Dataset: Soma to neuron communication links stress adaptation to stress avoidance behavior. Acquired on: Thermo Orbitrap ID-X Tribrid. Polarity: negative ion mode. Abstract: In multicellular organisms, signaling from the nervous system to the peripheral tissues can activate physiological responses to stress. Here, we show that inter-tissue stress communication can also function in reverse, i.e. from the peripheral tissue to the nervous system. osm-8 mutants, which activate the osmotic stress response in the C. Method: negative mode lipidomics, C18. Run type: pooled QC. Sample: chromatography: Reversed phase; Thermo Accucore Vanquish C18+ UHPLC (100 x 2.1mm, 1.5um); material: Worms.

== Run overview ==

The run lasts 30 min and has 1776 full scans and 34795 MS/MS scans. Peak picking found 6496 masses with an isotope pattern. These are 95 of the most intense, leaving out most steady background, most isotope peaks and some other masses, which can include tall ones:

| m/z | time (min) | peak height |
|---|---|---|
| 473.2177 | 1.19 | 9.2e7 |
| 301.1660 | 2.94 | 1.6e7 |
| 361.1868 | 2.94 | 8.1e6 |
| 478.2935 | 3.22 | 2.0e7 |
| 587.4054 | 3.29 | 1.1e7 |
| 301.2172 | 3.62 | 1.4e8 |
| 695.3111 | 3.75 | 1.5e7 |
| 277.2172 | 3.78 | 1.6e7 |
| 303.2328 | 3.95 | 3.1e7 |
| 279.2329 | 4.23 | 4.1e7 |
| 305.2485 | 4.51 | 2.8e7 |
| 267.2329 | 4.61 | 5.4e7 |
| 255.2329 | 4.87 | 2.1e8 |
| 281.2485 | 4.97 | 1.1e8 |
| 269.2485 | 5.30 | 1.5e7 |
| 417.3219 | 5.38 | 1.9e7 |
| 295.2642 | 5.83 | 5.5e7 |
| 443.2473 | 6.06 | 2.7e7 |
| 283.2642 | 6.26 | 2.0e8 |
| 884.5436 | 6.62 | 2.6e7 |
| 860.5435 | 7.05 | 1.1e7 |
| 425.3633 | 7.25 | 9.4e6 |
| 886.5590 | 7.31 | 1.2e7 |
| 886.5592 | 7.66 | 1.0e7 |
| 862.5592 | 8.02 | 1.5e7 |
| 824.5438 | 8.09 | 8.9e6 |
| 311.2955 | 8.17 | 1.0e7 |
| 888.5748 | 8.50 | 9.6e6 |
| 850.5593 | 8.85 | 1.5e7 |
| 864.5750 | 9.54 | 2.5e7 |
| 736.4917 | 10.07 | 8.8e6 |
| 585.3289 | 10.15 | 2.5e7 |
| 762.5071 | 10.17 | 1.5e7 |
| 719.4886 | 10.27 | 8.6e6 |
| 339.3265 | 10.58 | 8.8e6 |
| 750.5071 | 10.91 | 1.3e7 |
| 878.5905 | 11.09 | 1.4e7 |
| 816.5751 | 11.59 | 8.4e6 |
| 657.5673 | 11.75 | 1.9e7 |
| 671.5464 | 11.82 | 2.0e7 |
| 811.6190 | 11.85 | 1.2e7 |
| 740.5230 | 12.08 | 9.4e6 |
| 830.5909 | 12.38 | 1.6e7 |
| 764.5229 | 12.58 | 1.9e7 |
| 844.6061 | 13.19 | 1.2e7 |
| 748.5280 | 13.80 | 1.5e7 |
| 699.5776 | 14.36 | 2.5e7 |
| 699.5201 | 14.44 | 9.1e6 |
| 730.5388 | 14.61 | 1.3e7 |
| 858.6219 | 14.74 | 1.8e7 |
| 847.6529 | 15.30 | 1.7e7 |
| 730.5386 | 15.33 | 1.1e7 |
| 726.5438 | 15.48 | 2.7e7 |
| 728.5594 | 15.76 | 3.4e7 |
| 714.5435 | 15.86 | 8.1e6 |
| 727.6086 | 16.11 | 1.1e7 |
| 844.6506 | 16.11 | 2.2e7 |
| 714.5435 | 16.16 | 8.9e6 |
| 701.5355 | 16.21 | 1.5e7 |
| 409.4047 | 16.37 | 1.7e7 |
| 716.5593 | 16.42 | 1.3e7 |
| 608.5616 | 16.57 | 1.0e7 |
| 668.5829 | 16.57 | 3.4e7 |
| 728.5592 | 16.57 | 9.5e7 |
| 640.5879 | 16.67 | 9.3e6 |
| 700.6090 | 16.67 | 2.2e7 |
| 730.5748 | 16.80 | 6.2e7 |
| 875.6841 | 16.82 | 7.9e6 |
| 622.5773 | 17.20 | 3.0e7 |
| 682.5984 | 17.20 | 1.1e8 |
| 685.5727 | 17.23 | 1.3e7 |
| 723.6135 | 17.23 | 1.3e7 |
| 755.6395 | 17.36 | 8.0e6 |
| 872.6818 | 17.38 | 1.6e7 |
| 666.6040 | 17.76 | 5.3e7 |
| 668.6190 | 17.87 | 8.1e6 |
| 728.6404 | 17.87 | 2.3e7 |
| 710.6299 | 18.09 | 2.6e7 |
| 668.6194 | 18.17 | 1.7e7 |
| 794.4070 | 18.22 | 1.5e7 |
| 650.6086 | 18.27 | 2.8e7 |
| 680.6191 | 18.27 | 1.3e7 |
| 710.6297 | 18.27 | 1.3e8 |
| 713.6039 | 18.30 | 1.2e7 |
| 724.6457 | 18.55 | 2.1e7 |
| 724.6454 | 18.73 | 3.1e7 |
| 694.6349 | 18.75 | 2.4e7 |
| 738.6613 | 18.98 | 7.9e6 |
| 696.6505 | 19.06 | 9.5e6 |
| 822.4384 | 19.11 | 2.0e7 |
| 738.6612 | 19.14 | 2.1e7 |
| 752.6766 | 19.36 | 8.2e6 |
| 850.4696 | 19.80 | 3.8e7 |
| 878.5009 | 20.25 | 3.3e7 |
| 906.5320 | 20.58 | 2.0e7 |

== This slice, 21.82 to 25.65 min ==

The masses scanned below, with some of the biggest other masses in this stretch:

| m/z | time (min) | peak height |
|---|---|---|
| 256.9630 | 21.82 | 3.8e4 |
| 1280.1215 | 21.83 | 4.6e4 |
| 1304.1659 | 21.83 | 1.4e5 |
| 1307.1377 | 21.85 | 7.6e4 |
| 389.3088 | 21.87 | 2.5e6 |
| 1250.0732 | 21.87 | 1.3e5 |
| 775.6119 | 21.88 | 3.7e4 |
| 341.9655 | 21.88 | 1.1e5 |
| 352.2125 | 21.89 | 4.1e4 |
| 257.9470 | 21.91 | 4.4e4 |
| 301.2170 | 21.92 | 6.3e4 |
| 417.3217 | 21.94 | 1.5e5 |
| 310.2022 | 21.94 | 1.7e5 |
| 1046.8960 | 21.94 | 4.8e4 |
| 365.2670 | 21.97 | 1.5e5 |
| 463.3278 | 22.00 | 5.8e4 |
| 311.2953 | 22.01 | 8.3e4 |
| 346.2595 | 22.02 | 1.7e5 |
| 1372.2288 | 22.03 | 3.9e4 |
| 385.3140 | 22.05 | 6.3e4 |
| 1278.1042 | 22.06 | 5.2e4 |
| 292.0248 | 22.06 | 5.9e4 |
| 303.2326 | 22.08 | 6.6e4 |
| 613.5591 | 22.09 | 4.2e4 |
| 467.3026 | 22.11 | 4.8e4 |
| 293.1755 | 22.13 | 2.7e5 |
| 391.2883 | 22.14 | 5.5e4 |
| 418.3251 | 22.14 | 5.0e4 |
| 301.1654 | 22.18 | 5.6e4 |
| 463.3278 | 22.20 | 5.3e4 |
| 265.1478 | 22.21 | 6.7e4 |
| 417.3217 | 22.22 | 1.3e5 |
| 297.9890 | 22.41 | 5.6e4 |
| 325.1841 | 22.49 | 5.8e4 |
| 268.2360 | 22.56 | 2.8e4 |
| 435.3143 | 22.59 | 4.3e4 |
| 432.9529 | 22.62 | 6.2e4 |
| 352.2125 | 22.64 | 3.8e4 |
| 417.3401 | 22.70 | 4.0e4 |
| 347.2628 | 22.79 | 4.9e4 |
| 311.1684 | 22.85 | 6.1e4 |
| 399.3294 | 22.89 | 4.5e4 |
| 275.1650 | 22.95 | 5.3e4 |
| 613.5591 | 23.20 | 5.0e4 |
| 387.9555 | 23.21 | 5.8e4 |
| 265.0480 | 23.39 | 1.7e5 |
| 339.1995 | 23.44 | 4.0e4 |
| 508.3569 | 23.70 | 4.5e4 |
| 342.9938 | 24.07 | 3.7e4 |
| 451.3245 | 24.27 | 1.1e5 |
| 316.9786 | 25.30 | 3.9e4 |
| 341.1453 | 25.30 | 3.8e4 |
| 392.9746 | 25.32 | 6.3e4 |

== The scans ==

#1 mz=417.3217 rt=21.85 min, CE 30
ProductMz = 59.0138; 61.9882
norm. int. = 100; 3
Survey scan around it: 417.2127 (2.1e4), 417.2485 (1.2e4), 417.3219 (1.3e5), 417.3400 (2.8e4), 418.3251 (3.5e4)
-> Composition C23H45O6-; not identified further.
Peak assignments: 59.0138 C2H3O2-

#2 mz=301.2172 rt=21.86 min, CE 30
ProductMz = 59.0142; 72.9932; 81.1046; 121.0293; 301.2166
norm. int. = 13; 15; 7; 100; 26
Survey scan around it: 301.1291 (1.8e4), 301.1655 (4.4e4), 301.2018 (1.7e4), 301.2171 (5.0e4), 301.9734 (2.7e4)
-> Likely formula C20H30O2 ([M-H]-, ion C20H29O2-).
Peak assignments: 59.0142 C2H3O2- | 121.0293 C7H5O2- | 301.2166 precursor

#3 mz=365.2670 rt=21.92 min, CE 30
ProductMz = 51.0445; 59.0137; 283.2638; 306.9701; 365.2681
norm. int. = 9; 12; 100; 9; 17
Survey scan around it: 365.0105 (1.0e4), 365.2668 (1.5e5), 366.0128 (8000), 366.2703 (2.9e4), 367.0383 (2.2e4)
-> Composition C20H38NaO4-; not identified further. Another ion of the same compound would help confirm this.
Peak assignments: 59.0137 C2H3O2- | 283.2638 C18H35O2- | 365.2681 precursor

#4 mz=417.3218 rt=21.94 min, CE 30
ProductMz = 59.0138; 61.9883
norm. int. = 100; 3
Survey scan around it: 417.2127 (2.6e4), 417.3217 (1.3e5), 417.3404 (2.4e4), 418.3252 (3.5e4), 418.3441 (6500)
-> Composition C23H45O6-; not identified further.
Peak assignments: 59.0138 C2H3O2-

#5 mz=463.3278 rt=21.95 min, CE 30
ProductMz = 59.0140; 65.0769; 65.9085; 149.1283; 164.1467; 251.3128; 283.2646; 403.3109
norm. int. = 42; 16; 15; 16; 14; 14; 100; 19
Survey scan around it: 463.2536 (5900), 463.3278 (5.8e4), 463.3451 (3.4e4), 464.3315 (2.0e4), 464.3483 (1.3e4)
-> Composition C24H47O8-; not identified further. Another ion of the same compound would help confirm this.
Peak assignments: 59.0140 C2H3O2- | 283.2646 C18H35O2-

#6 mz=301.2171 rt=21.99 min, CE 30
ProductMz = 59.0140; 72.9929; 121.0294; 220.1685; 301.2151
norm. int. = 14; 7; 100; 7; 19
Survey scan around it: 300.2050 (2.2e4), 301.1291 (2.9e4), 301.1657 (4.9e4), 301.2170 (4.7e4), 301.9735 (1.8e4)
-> Likely formula C20H30O2 ([M-H]-, ion C20H29O2-).
Peak assignments: 59.0140 C2H3O2- | 121.0294 C7H5O2- | 301.2151 precursor

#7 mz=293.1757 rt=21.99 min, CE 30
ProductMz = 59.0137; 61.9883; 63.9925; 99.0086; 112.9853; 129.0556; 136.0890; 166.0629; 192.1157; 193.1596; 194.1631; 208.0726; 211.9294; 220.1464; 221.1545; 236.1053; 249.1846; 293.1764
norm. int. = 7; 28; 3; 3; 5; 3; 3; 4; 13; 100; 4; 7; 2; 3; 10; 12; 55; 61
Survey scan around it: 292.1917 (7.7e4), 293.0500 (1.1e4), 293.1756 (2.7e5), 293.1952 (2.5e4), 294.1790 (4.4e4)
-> Composition C17H25O4-; not identified further.
Peak assignments: 59.0137 C2H3O2- | 192.1157 C12H16O2-• | 193.1596 C13H21O- | 221.1545 C14H21O2- | 236.1053 C13H16O4-• | 293.1764 precursor

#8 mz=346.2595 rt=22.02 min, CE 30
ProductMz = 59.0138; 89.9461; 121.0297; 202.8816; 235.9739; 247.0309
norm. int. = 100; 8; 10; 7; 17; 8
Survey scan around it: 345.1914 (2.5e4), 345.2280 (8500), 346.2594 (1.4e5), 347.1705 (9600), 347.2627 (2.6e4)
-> Composition C18H36NO5-; not identified further.
Peak assignments: 59.0138 C2H3O2- | 121.0297 C7H5O2-
Structure candidates for C16H33NO3 [M+CH3COO]-, most likely first: Lauryl diethanolamide, CCCCCCCCCCCC(=O)N(CCO)CCO 28% | N-[2-(2-hydroxyethoxy)ethyl]dodecanamide, CCCCCCCCCCCC(=O)NCCOCCO 4% | none of these 68%

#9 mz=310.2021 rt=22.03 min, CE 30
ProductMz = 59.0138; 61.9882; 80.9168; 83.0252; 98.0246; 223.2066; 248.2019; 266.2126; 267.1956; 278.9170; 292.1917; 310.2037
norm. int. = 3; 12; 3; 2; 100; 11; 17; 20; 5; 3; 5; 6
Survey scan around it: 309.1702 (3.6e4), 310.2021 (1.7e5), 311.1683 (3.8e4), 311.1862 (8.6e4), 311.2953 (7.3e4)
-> Ion formula probably C17H28NO4-.
Peak assignments: 98.0246 C4H4NO2- | 223.2066 C15H27O- | 248.2019 C16H26NO- | 266.2126 C16H28NO2- | 267.1956 C16H27O3- | 292.1917 C17H26NO3- | 310.2037 precursor

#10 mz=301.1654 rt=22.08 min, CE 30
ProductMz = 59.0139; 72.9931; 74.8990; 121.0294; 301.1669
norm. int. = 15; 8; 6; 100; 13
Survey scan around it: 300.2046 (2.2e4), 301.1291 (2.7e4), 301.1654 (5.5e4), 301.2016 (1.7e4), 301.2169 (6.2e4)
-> Composition C15H25O6-; not identified further.
Peak assignments: 59.0139 C2H3O2- | 72.9931 C2HO3- | 121.0294 C7H5O2- | 301.1669 precursor

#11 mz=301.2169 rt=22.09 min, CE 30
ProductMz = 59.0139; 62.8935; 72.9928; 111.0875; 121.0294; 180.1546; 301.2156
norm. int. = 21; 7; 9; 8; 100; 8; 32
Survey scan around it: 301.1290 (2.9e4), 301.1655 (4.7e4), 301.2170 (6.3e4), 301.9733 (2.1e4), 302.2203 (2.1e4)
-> Likely formula C20H30O2 ([M-H]-, ion C20H29O2-).
Peak assignments: 59.0139 C2H3O2- | 121.0294 C7H5O2- | 301.2156 precursor

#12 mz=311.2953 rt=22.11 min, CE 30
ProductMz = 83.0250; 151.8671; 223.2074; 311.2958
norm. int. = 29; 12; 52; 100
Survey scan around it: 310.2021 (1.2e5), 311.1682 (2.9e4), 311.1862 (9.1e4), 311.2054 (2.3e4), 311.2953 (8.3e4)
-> Composition C20H39O2-; not identified further. Class: Prenol lipids.
Peak assignments: 223.2074 C15H27O- | 311.2958 precursor

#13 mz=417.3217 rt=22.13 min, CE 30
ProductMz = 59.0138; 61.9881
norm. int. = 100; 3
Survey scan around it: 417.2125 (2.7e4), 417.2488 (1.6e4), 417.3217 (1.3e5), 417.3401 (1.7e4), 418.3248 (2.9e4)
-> Composition C23H45O6-; not identified further.
Peak assignments: 59.0138 C2H3O2-

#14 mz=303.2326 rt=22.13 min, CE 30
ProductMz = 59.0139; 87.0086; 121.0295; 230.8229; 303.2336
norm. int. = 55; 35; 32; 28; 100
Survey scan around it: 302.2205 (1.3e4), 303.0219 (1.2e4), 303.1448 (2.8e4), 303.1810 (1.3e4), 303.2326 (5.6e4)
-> Composition C20H31O2-; not identified further.
Peak assignments: 59.0139 C2H3O2- | 121.0295 C7H5O2- | 303.2336 precursor

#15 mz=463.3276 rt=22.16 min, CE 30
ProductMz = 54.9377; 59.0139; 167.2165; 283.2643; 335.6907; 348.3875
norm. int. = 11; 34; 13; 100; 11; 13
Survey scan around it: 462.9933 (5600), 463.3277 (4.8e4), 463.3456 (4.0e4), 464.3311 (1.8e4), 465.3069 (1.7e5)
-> Composition C24H47O8-; not identified further. Another ion of the same compound would help confirm this.
Peak assignments: 59.0139 C2H3O2- | 283.2643 C18H35O2-

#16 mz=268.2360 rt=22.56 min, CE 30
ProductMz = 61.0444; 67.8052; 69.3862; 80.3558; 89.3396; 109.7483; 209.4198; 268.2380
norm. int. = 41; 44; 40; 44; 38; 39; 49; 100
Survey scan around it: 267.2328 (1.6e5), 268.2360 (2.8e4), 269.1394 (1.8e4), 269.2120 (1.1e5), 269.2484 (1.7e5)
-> Ion formula probably C17H31O2-. What was isolated is the M+1 isotope of that ion.

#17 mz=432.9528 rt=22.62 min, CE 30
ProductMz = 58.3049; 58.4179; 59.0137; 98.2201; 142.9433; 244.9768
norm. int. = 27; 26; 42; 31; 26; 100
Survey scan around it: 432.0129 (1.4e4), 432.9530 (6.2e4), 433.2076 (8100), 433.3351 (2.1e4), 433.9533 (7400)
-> Reads as inorganic or metal-containing ion. This scan alone may not settle the call.

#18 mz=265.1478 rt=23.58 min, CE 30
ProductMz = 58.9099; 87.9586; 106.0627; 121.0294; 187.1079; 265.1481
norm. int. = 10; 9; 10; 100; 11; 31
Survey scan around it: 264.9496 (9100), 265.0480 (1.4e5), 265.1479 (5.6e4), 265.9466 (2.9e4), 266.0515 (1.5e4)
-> Candidate ion formulas, none certain: C12H25O4S-, score 0.21. The spectrum may be mixed.

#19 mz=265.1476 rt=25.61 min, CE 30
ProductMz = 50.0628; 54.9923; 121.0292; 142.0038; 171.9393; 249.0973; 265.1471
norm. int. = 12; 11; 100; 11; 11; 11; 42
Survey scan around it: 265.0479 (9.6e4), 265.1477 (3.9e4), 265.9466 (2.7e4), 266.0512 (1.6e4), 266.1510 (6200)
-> Candidate ion formulas, none certain: C12H25O4S-, score 0.28. The spectrum may be mixed.

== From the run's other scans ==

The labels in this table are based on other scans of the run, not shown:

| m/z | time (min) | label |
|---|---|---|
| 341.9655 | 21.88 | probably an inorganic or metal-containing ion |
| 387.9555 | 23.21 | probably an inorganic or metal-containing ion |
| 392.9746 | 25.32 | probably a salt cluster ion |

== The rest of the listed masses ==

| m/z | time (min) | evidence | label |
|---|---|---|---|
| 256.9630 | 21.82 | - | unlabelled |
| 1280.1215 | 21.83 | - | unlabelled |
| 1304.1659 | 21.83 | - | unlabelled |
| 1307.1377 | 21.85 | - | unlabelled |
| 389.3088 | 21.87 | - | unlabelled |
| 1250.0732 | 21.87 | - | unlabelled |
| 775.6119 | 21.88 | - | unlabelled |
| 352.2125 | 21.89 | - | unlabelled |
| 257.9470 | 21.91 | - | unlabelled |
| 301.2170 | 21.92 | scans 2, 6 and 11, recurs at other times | probably C20H30O2 [M-H]- (perhaps background, or a peak's tail) |
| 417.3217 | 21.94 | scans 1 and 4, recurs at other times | C23H45O6- (perhaps background, or a peak's tail) |
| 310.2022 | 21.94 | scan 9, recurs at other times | tentatively C17H28NO4- (perhaps background, or a peak's tail) |
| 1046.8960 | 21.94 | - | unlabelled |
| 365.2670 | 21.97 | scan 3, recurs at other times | probably C20H38NaO4- (perhaps background, or a peak's tail) |
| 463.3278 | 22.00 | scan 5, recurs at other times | probably C24H47O8- (perhaps background, or a peak's tail) |
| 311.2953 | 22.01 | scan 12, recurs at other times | C20H39O2- (perhaps background, or a peak's tail) |
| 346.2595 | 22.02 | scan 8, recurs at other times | C18H36NO5- (perhaps background, or a peak's tail) |
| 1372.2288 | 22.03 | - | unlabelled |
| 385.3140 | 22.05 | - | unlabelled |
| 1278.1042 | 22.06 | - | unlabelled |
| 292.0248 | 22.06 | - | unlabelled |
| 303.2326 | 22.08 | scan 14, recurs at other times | C20H31O2- (perhaps background, or a peak's tail) |
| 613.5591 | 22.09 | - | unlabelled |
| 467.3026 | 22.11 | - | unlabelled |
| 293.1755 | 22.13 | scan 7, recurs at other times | C17H25O4- (perhaps background, or a peak's tail) |
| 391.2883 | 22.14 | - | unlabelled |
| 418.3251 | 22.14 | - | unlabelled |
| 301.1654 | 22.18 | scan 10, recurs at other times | C15H25O6- (perhaps background, or a peak's tail) |
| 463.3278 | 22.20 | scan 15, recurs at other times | probably C24H47O8- (perhaps background, or a peak's tail) |
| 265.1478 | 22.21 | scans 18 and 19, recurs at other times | unlabelled (perhaps background, or a peak's tail) |
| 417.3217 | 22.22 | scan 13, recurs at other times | C23H45O6- (perhaps background, or a peak's tail) |
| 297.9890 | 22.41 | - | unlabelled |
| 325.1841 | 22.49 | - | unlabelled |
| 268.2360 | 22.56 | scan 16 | perhaps an isotope peak of C17H31O2- |
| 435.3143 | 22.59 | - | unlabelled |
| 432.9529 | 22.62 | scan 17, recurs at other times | probably an inorganic or metal-containing ion (perhaps background, or a peak's tail) |
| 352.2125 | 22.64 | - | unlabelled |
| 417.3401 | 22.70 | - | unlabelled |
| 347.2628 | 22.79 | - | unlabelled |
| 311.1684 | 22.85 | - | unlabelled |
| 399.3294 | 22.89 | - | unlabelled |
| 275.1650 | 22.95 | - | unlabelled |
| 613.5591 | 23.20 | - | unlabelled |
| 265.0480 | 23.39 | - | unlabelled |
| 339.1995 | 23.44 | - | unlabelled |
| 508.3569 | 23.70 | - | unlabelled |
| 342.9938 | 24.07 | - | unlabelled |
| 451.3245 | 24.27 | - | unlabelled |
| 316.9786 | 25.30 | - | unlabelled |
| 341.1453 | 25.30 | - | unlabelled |